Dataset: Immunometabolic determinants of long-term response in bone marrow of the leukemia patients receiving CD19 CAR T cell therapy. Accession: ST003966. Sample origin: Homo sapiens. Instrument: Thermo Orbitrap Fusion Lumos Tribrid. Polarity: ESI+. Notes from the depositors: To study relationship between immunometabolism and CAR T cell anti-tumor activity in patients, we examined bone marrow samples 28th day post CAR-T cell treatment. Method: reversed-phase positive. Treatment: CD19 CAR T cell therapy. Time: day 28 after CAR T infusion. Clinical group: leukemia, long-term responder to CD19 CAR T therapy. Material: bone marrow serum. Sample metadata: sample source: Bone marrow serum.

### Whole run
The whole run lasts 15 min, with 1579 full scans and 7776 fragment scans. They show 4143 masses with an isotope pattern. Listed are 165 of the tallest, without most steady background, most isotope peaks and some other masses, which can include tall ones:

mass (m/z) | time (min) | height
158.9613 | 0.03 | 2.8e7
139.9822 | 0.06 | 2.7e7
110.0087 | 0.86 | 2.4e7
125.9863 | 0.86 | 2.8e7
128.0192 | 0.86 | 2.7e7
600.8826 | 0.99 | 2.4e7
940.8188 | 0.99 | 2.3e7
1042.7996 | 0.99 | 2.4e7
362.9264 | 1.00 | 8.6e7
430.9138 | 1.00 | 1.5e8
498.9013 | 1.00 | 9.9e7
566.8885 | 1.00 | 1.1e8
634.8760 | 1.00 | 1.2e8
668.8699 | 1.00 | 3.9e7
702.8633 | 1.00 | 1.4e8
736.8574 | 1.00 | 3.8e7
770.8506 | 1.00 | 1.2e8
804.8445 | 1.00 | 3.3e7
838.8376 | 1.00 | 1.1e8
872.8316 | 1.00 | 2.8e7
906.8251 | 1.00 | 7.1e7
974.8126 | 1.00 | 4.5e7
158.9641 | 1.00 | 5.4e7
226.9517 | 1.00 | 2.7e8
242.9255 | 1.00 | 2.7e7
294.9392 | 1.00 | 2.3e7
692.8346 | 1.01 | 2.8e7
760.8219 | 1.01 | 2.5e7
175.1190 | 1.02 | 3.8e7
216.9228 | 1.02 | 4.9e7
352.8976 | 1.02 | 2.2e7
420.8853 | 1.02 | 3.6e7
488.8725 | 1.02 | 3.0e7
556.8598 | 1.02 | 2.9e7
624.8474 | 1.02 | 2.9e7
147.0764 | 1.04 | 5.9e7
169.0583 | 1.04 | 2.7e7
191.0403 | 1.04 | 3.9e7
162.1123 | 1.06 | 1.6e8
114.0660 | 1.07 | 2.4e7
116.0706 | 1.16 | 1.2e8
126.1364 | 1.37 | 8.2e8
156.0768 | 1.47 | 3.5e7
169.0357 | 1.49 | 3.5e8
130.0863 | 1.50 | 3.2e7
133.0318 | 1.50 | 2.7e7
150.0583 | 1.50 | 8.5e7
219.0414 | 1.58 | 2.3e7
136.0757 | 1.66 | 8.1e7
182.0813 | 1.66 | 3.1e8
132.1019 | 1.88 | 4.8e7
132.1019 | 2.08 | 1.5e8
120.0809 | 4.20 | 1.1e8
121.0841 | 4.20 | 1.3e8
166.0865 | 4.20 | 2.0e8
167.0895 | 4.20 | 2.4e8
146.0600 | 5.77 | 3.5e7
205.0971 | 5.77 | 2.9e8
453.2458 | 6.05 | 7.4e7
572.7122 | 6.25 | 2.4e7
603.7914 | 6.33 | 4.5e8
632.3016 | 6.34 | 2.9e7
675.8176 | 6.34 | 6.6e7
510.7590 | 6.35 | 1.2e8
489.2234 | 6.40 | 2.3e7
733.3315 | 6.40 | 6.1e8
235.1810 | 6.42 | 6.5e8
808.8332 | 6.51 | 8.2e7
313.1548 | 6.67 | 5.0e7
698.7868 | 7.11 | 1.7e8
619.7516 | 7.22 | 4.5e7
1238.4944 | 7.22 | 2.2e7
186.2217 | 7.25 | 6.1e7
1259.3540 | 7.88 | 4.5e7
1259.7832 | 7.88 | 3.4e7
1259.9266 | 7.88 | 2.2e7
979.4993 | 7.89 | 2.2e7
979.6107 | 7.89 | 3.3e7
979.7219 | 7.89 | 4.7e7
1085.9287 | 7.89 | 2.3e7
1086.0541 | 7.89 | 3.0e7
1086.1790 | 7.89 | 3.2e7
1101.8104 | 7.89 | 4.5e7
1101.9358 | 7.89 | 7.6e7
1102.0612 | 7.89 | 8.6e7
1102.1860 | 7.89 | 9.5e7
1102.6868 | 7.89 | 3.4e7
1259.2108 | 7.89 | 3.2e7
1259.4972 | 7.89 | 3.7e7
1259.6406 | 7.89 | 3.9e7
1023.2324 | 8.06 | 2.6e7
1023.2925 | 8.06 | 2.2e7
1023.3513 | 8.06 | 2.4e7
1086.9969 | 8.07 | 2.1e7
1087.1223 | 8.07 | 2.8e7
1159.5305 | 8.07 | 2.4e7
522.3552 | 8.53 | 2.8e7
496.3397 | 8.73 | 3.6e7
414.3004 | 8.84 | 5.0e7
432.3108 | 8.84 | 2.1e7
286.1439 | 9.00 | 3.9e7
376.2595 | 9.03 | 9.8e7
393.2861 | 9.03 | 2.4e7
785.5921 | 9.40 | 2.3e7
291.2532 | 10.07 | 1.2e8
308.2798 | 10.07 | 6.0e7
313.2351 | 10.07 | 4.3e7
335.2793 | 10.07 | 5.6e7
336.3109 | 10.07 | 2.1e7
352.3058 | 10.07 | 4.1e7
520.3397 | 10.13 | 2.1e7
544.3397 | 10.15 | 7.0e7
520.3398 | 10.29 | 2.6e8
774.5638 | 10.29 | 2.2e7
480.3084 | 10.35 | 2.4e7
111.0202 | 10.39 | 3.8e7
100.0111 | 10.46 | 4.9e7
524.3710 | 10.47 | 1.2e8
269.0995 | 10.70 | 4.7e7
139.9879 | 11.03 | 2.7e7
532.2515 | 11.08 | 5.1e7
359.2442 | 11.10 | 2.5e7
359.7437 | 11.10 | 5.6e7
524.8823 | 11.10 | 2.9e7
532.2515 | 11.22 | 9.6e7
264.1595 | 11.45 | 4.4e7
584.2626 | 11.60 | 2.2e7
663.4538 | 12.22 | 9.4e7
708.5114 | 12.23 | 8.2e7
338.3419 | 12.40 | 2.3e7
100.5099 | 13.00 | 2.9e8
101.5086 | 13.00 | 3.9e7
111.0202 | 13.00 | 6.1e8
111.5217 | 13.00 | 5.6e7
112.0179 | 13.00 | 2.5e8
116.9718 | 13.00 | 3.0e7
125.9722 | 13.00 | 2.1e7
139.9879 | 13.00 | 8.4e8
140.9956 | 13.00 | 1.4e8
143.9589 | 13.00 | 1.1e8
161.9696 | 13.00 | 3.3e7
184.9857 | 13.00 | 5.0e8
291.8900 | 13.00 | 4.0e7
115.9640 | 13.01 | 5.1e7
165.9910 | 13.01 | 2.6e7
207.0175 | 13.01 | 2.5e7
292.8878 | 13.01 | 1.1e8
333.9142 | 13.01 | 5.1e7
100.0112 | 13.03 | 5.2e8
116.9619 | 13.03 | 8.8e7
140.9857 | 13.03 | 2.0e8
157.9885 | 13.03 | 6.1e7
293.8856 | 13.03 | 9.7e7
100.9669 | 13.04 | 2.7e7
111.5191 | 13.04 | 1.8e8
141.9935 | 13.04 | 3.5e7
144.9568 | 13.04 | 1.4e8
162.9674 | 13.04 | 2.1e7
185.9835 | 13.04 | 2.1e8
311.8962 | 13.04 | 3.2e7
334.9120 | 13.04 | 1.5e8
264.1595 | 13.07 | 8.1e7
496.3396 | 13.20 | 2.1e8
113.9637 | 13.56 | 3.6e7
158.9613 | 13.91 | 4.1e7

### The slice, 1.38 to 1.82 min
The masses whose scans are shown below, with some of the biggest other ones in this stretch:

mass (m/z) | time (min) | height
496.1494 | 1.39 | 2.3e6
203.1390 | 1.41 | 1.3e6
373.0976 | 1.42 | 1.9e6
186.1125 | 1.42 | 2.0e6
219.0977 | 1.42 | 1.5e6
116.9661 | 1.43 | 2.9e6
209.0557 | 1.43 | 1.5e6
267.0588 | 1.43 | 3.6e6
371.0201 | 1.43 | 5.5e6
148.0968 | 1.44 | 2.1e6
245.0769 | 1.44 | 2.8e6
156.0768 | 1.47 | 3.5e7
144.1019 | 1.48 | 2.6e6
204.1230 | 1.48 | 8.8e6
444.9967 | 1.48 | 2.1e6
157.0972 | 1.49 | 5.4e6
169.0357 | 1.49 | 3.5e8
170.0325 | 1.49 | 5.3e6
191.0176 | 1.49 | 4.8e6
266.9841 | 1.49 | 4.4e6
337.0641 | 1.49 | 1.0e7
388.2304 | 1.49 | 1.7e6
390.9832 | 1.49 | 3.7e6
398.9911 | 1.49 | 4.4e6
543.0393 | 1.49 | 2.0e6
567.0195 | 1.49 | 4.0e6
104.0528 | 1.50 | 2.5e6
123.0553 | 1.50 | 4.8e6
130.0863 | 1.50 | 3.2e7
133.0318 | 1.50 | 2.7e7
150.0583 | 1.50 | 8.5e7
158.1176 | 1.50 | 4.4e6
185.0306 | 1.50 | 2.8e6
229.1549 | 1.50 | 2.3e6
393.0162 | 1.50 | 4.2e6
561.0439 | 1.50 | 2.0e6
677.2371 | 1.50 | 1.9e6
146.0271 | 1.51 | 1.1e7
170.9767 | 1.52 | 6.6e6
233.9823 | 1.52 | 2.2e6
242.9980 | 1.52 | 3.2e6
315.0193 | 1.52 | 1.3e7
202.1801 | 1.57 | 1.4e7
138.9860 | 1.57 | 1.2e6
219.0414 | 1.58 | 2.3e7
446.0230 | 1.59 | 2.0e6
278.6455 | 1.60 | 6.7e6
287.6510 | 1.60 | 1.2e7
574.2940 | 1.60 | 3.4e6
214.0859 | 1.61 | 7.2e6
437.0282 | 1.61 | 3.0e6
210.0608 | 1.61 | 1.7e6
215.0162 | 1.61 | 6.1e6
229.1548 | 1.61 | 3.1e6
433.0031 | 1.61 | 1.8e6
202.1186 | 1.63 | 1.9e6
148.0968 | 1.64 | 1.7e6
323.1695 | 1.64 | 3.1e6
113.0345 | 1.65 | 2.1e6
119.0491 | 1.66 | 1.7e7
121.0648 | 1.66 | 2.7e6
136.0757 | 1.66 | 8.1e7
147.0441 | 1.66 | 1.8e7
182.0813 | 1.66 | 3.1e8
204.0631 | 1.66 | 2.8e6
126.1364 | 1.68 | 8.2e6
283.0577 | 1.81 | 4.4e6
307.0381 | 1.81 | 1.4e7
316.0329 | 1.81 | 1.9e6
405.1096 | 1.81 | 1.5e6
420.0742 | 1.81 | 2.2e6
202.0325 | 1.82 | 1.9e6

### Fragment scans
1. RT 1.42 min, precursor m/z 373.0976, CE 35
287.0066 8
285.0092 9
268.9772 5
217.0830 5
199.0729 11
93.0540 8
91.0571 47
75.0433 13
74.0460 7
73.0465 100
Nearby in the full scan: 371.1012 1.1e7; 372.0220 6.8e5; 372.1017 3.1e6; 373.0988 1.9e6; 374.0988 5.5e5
Likely siloxane background ion. Confidence 0.95.

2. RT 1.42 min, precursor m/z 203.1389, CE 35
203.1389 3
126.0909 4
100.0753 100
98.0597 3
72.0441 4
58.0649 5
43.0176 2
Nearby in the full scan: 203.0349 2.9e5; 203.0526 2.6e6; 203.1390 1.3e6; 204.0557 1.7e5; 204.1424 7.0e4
[M+H]+ of C9H18N2O3; a weak lead is N-Acetylisoputreanine, CC(=O)NCCCNCCCC(=O)O or something close to it. Confidence 0.51. Class: Carboxylic acids and derivatives. The spectrum may be mixed.
Ranked candidates for C9H18N2O3 [M+H]+:
N-Acetylisoputreanine, CC(=O)NCCCNCCCC(=O)O, p=40%
none of these, p=60%
Annotated peaks:
203.1389 C9H19N2O3+ precursor
100.0753 C5H10NO+
58.0649 C3H8N+

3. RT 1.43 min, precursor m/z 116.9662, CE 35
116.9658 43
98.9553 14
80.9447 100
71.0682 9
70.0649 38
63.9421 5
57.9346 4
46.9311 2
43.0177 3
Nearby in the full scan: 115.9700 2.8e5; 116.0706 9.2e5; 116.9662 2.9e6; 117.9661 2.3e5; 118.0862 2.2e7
Likely inorganic or metal-containing ion. Confidence 0.80.

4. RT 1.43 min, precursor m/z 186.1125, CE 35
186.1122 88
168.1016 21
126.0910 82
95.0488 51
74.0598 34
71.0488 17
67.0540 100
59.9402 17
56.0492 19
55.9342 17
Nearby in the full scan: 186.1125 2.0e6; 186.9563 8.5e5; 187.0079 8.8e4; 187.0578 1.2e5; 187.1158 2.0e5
The ion is C9H16NO3+. Confidence 1.00.
Annotated peaks:
186.1122 C9H16NO3+ precursor
168.1016 C9H14NO2+
126.0910 C7H12NO+
95.0488 C6H7O+
74.0598 C3H8NO+
71.0488 C4H7O+
67.0540 C5H7+
56.0492 C3H6N+

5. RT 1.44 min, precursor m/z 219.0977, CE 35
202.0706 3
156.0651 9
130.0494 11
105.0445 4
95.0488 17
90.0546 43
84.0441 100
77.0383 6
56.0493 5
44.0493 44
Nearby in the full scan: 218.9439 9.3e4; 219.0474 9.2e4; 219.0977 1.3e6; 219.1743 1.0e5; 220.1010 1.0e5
Putatively Gamma-Glutamylalanine (C8H14N2O5, [M+H]+): CC(NC(=O)CCC(N)C(=O)O)C(=O)O. Compound class: Organic acids and derivatives / Carboxylic acids and derivatives.
Annotated peaks:
202.0706 C8H12NO5+
156.0651 C7H10NO3+
130.0494 C5H8NO3+
90.0546 C3H8NO2+
84.0441 C4H6NO+
56.0493 C3H6N+
44.0493 C2H6N+

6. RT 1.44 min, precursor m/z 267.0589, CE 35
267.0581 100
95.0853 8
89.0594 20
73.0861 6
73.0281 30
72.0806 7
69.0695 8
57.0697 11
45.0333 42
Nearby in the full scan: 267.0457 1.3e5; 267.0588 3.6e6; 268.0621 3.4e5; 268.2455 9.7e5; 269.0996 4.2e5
[M+Na]+ of C9H12N2O6; best candidate, uncertain: Pseudouridine, O=c1[nH]cc(C2OC(CO)C(O)C2O)c(=O)[nH]1. This ion alone may not settle the call. Confidence 0.63.
Annotated peaks:
267.0581 C9H12N2NaO6+ precursor
95.0853 C7H11+
89.0594 C4H9O2+
73.0281 C3H5O2+
72.0806 C4H10N+
69.0695 C5H9+
57.0697 C4H9+
45.0333 C2H5O+

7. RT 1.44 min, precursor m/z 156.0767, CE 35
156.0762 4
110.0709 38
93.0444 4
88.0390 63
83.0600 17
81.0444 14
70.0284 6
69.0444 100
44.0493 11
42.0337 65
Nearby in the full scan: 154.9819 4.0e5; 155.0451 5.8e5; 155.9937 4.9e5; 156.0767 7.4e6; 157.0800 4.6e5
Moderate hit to 3-(1-Pyrazolyl)-alanine, NC(Cn1cccn1)C(=O)O; C6H9N3O2 as [M+H]+. The formula is firmer than the structure.
Annotated peaks:
156.0762 C6H10N3O2+ precursor
110.0709 C5H8N3+
88.0390 C3H6NO2+
83.0600 C4H7N2+
81.0444 C4H5N2+
70.0284 C3H4NO+
69.0444 C3H5N2+

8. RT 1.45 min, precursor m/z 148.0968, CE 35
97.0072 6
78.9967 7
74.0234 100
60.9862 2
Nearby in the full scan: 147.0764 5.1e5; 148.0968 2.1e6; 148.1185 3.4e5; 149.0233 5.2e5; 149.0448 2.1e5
The ion is C6H14NO3+. Confidence 1.00.
Annotated peaks:
74.0234 C2H4NO2+

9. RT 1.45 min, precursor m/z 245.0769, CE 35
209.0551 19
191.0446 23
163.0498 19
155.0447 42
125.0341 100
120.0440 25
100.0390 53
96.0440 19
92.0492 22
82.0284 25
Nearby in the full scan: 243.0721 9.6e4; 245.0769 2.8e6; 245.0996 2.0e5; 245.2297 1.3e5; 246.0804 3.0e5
Elutes with scan 6, and the two masses fit one molecule, C9H12N2O6, as [M+Na]+ there and [M+H]+ here. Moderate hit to Pseudouridine, O=c1[nH]cc(C2OC(CO)C(O)C2O)c(=O)[nH]1; C9H12N2O6 as [M+H]+. The formula is firmer than the structure. Compound class: Nucleosides, nucleotides, and analogues / Nucleoside and nucleotide analogues.
Annotated peaks:
191.0446 C9H7N2O3+
163.0498 C8H7N2O2+
155.0447 C6H7N2O3+
125.0341 C5H5N2O2+
120.0440 C7H6NO+
96.0440 C5H6NO+
92.0492 C6H6N+
82.0284 C4H4NO+

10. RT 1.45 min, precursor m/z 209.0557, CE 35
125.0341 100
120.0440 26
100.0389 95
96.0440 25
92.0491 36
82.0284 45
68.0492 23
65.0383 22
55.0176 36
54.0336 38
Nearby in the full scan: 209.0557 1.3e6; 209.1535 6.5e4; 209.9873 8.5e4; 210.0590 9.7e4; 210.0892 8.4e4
The ion is C9H9N2O4+. Confidence 0.97.
Annotated peaks:
125.0341 C5H5N2O2+
120.0440 C7H6NO+
100.0389 C4H6NO2+
96.0440 C5H6NO+
92.0491 C6H6N+
82.0284 C4H4NO+
68.0492 C4H6N+
65.0383 C5H5+
55.0176 C3H3O+
54.0336 C3H4N+

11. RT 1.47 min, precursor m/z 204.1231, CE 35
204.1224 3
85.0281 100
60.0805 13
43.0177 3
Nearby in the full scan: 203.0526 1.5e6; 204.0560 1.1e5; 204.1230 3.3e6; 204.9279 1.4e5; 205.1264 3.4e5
The ion is C9H18NO4+. Confidence 1.00. Class: Carboxylic acids and derivatives.
Annotated peaks:
204.1224 C9H18NO4+ precursor
85.0281 C4H5O2+
60.0805 C3H10N+

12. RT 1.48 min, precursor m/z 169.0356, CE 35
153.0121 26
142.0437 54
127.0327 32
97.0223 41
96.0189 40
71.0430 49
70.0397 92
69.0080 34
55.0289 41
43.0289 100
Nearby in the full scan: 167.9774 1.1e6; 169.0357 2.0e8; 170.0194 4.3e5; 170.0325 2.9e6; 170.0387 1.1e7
[M+H]+ of C5H4N4O3; best candidate, uncertain: Uric acid, O=c1[nH]c(=O)c2[nH]c(O)nc2[nH]1. Confidence 0.63. Class: Imidazopyrimidines.
Ranked candidates for C5H4N4O3 [M+H]+:
Uric acid, O=c1[nH]c(=O)c2[nH]c(O)nc2[nH]1, p=63%
2,4-dihydro-1H-pyrazolo[4,3-d]pyrimidine-3,5,7-trione, O=c1[nH]c(=O)c2[nH][nH]c(=O)c2[nH]1, p=9%
none of these, p=28%
Annotated peaks:
96.0189 C3H2N3O+
69.0080 C2HN2O+
55.0289 C2H3N2+

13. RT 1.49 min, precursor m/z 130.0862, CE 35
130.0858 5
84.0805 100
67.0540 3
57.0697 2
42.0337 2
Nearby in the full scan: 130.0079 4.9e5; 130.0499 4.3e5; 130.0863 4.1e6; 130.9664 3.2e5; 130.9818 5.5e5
Ion C6H12NO2+, likely [M+H]+ of C6H11NO2; structure open. Confidence 0.97. Class: Carboxylic acids and derivatives.
Ranked candidates for C6H11NO2 [M+H]+:
Pipecolic acid, O=C(O)C1CCCCN1, p=30%
none of these, p=70%
Annotated peaks:
130.0858 C6H12NO2+ precursor
84.0805 C5H10N+

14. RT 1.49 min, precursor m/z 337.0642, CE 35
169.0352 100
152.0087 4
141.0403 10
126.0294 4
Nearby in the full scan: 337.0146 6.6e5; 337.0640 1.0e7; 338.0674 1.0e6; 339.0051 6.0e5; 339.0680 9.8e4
Comes out with scan 12, and the two masses fit one molecule, C5H4N4O3, as [M+H]+ there and [2M+H]+ here. That would make the ion C10H9N8O6+.
Annotated peaks:
169.0352 C5H5N4O3+
141.0403 C4H5N4O2+

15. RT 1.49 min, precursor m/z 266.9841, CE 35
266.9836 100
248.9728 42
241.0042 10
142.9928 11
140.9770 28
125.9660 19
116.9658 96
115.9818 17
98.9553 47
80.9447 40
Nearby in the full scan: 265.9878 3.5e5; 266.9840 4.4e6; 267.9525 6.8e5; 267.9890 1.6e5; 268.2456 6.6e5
Likely inorganic or metal-containing ion. Confidence 0.80.

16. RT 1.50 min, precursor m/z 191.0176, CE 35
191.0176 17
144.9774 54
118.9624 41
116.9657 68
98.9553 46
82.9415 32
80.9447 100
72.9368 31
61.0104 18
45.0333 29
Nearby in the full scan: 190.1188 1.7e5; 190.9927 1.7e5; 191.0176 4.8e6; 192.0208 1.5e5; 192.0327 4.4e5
Appears at about the same time as scan 12, and together they fit one molecule, C5H4N4O3, as [M+H]+ there and [M+Na]+ here. So this ion is probably C5H4N4NaO3+.

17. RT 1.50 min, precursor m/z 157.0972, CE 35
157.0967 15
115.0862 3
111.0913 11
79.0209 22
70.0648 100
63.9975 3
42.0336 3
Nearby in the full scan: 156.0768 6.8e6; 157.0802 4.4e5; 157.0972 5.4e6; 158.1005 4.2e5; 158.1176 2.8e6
The ion is C7H13N2O2+. Confidence 0.99.
Annotated peaks:
157.0967 C7H13N2O2+ precursor
111.0913 C6H11N2+
70.0648 C4H8N+

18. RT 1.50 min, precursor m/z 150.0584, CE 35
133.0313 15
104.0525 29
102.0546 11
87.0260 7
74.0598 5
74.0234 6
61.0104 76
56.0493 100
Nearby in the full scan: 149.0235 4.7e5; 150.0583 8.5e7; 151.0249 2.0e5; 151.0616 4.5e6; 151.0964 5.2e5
Putatively Methionine (C5H11NO2S, [M+H]+): CSCCC(N)C(=O)O. Compound class: Organic acids and derivatives / Carboxylic acids and derivatives.
Annotated peaks:
133.0313 C5H9O2S+
104.0525 C4H10NS+
102.0546 C4H8NO2+
87.0260 C4H7S+
74.0598 C3H8NO+
74.0234 C2H4NO2+
61.0104 C2H5S+
56.0493 C3H6N+

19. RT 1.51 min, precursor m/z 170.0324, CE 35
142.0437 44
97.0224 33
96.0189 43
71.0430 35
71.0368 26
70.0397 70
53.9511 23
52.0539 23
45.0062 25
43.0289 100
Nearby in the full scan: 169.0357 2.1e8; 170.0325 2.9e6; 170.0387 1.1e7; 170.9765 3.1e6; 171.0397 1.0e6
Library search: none. No formula scored well. Small ions: 96.0189 C3H2N3O+, 70.0397 C2H4N3+. The spectrum may be mixed.

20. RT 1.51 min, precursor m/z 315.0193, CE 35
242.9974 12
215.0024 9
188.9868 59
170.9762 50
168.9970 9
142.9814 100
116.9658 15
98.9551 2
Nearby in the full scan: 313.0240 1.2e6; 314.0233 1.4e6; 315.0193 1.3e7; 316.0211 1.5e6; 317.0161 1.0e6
Likely inorganic or metal-containing ion. Confidence 0.80.

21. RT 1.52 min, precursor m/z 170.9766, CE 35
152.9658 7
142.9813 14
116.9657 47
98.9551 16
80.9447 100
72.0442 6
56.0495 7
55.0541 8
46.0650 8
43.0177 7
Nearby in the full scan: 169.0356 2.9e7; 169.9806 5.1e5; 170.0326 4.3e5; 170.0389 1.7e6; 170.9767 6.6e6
Likely inorganic or metal-containing ion. A better scan would help confirm this. Confidence 0.78.

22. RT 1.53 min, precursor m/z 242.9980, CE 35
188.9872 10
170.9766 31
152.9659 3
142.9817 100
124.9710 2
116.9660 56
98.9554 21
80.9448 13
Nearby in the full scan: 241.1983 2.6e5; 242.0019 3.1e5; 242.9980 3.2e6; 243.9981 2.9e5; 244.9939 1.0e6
Likely inorganic or metal-containing ion. Confidence 0.80.

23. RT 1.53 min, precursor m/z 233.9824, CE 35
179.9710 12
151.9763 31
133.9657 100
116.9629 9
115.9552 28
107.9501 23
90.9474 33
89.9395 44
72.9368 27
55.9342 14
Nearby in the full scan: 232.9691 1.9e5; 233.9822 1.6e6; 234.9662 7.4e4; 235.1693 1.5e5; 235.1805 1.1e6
Likely inorganic or metal-containing ion. Confidence 0.80.

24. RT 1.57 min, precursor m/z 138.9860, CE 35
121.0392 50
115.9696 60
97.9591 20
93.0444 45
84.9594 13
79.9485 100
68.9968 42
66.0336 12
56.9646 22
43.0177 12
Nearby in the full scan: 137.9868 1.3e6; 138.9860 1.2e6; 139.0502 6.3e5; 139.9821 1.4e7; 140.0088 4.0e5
Likely inorganic or metal-containing ion. Confidence 0.80. The spectrum may be mixed.

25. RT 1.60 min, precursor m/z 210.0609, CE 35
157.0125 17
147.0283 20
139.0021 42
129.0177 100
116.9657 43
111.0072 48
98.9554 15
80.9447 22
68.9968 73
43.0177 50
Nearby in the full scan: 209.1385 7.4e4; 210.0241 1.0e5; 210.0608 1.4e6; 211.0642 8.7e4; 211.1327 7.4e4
[M+NH4]+ of C6H8O7, probably Citric acid, O=C(O)CC(O)(CC(=O)O)C(=O)O. Confidence 0.74.
Ranked candidates for C6H8O7 [M+NH4]+:
Citric acid, O=C(O)CC(O)(CC(=O)O)C(=O)O, p=74%
2-(dioxiran-3-ylmethyl)-2-hydroxybutanedioic acid, O=C(O)CC(O)(CC1OO1)C(=O)O, p=6%
2-[(3R)-3,5,5-trihydroxy-2-oxooxolan-3-yl]acetic acid, O=C(O)CC1(O)CC(O)(O)OC1=O, p=6%
none of these, p=14%
Annotated peaks:
157.0125 C6H5O5+
147.0283 C5H7O5+
129.0177 C5H5O4+
111.0072 C5H3O3+
68.9968 C3HO2+
43.0177 C2H3O+

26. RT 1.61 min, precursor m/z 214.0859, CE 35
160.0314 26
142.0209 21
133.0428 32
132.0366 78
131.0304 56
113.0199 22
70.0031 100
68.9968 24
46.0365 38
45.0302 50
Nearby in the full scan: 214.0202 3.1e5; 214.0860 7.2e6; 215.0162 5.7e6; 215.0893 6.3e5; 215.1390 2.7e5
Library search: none. No formula scored well.

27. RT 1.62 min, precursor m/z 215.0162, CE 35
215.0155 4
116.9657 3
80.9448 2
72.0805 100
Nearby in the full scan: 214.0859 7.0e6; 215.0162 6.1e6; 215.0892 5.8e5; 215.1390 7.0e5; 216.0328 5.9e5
Appears at about the same time as scan 25, and the two masses fit one molecule, C6H8O7, as [M+NH4]+ there and [M+Na]+ here. The ion is then C6H8NaO7+.

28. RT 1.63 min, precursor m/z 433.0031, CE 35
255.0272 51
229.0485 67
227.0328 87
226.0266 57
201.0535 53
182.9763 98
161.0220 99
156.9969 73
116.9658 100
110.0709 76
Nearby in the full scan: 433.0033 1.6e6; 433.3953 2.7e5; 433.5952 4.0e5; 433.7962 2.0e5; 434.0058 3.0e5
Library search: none. No formula scored well. Small ions: 110.0709 C5H8N3+.

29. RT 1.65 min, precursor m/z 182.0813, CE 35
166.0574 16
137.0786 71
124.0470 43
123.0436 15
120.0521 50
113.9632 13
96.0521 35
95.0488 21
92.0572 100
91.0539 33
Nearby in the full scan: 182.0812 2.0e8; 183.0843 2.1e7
The ion is C9H12NO3+. Much of the strong signal is not assigned to this ion.

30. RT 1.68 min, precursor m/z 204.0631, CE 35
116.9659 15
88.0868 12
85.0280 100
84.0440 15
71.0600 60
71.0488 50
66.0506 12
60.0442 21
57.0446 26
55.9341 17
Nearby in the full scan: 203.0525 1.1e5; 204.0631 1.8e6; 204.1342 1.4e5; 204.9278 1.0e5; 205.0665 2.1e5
Tentative composition C9H11NNaO3+. This ion alone may not settle the call. Confidence 0.70.
Annotated peaks:
85.0280 C4H5O2+
84.0440 C4H6NO+
71.0488 C4H7O+
60.0442 C2H6NO+

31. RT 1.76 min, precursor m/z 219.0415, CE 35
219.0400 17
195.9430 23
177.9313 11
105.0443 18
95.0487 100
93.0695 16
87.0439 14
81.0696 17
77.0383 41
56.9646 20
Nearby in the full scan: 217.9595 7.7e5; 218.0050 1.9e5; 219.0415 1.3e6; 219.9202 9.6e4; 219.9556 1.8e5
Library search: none. Ranked ion formulas (unconfirmed): C8H12O5P+ 0.38. Small ions: 105.0443 C6H5N2+, 95.0487 C6H7O+, 93.0695 C7H9+, 87.0439 C4H7O2+, 81.0696 C6H9+, 77.0383 C6H5+.

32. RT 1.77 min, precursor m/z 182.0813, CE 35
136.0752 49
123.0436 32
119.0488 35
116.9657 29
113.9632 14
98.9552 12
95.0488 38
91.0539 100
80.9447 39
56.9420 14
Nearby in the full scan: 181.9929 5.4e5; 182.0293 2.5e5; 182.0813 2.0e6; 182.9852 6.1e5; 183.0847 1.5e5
[M+H]+ of C9H11NO3, probably Tyrosine, NC(Cc1ccc(O)cc1)C(=O)O. Confidence 0.85. Class: Carboxylic acids and derivatives.
Ranked candidates for C9H11NO3 [M+H]+:
Tyrosine, NC(Cc1ccc(O)cc1)C(=O)O, p=85%
none of these, p=15%
Annotated peaks:
136.0752 C8H10NO+ tyrosine immonium
123.0436 C7H7O2+
119.0488 C8H7O+
95.0488 C6H7O+ (piece *c1ccc(O)cc1)
91.0539 C7H7+ benzyl/tropylium

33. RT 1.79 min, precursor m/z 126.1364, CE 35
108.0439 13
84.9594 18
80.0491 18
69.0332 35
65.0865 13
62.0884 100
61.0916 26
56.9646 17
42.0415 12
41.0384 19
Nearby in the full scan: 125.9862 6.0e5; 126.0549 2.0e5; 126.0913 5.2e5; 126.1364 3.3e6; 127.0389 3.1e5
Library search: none. No formula scored well.

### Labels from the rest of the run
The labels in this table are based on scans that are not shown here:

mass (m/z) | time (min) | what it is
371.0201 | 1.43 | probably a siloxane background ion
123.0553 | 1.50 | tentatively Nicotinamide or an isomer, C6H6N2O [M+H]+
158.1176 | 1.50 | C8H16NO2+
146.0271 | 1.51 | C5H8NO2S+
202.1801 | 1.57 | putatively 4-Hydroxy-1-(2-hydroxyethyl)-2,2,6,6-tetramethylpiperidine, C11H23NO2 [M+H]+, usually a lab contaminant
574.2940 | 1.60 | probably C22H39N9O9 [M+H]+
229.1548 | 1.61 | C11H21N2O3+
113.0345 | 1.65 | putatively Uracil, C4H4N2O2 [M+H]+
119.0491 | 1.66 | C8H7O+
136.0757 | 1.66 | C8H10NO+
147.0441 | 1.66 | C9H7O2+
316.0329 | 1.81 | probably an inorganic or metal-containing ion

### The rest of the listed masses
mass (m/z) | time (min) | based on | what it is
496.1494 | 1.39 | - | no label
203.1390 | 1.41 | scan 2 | tentatively N-Acetylisoputreanine or an isomer, C9H18N2O3 [M+H]+ (the spectrum may be mixed)
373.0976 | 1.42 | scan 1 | probably a siloxane background ion
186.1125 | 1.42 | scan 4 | C9H16NO3+
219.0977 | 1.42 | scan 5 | putatively Gamma-Glutamylalanine, C8H14N2O5 [M+H]+
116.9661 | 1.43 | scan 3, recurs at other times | probably an inorganic or metal-containing ion (perhaps background, or a peak's tail)
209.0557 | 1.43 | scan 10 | C9H9N2O4+
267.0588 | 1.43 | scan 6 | tentatively Pseudouridine, C9H12N2O6 [M+Na]+
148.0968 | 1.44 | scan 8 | C6H14NO3+
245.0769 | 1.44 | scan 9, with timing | probably [M+H]+ of the molecule that gives 267.0588 (tentatively Pseudouridine)
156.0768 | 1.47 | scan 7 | tentatively 3-(1-Pyrazolyl)-alanine or an isomer, C6H9N3O2 [M+H]+
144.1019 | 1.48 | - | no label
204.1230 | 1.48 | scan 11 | C9H18NO4+
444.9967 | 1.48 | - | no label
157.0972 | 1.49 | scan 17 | C7H13N2O2+
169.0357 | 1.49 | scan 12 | tentatively Uric acid, C5H4N4O3 [M+H]+
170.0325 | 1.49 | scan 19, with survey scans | probably an isotope peak of 169.0357
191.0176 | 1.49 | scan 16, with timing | probably [M+Na]+ of the molecule that gives 169.0357 (tentatively Uric acid)
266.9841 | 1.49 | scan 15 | probably an inorganic or metal-containing ion
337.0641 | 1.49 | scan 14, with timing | probably [2M+H]+ of the molecule that gives 169.0357 (tentatively Uric acid)
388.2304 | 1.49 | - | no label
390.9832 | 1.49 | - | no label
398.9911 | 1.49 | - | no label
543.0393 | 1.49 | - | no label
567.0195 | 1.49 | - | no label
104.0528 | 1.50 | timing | probably an in-source fragment of the molecule that gives 150.0583 (putatively Methionine)
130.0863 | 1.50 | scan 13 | probably C6H11NO2 [M+H]+
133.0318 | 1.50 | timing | probably [M+H-NH3]+ of the molecule that gives 150.0583 (putatively Methionine)
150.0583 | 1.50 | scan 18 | putatively Methionine, C5H11NO2S [M+H]+
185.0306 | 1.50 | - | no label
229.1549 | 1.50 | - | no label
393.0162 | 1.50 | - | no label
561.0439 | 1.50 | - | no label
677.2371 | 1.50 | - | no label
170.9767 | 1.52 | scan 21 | probably an inorganic or metal-containing ion
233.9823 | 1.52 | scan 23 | probably an inorganic or metal-containing ion
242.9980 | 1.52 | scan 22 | probably an inorganic or metal-containing ion
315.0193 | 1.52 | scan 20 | probably an inorganic or metal-containing ion
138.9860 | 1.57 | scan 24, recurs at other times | probably an inorganic or metal-containing ion (perhaps background, or a peak's tail)
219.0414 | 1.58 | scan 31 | no label
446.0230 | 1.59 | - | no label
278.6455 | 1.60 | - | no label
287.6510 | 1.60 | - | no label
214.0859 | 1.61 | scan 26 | no label
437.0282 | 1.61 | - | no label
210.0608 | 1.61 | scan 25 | likely Citric acid, C6H8O7 [M+NH4]+
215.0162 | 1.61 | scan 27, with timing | probably [M+Na]+ of the molecule that gives 210.0608 (likely Citric acid)
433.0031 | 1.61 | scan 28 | no label
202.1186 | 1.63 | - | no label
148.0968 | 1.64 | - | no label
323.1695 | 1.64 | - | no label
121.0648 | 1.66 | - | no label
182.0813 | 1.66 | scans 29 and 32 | likely Tyrosine, C9H11NO3 [M+H]+
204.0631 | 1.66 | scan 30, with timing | probably [M+Na]+ of the molecule that gives 182.0813 (likely Tyrosine)
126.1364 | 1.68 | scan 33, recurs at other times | no label (perhaps background, or a peak's tail)
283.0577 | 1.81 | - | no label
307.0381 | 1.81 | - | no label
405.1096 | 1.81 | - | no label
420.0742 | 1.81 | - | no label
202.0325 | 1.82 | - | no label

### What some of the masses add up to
- At 1.43 min, 2 masses probably come from one molecule, tentatively Pseudouridine (C9H12N2O6): 267.0588 [M+Na]+ and 245.0769 [M+H]+.
- At 1.49 min, 3 masses probably come from one molecule, tentatively Uric acid (C5H4N4O3): 169.0357 [M+H]+, 191.0176 [M+Na]+ and 337.0641 [2M+H]+.
- At 1.50 min, 3 masses probably come from one molecule, putatively Methionine (C5H11NO2S): 150.0583 [M+H]+, 133.0318 [M+H-NH3]+ and 104.0528 fragment.
- At 1.61 min, 2 masses probably come from one molecule, likely Citric acid (C6H8O7): 210.0608 [M+NH4]+ and 215.0162 [M+Na]+.
- At 1.66 min, 2 masses probably come from one molecule, likely Tyrosine (C9H11NO3): 182.0813 [M+H]+ and 204.0631 [M+Na]+.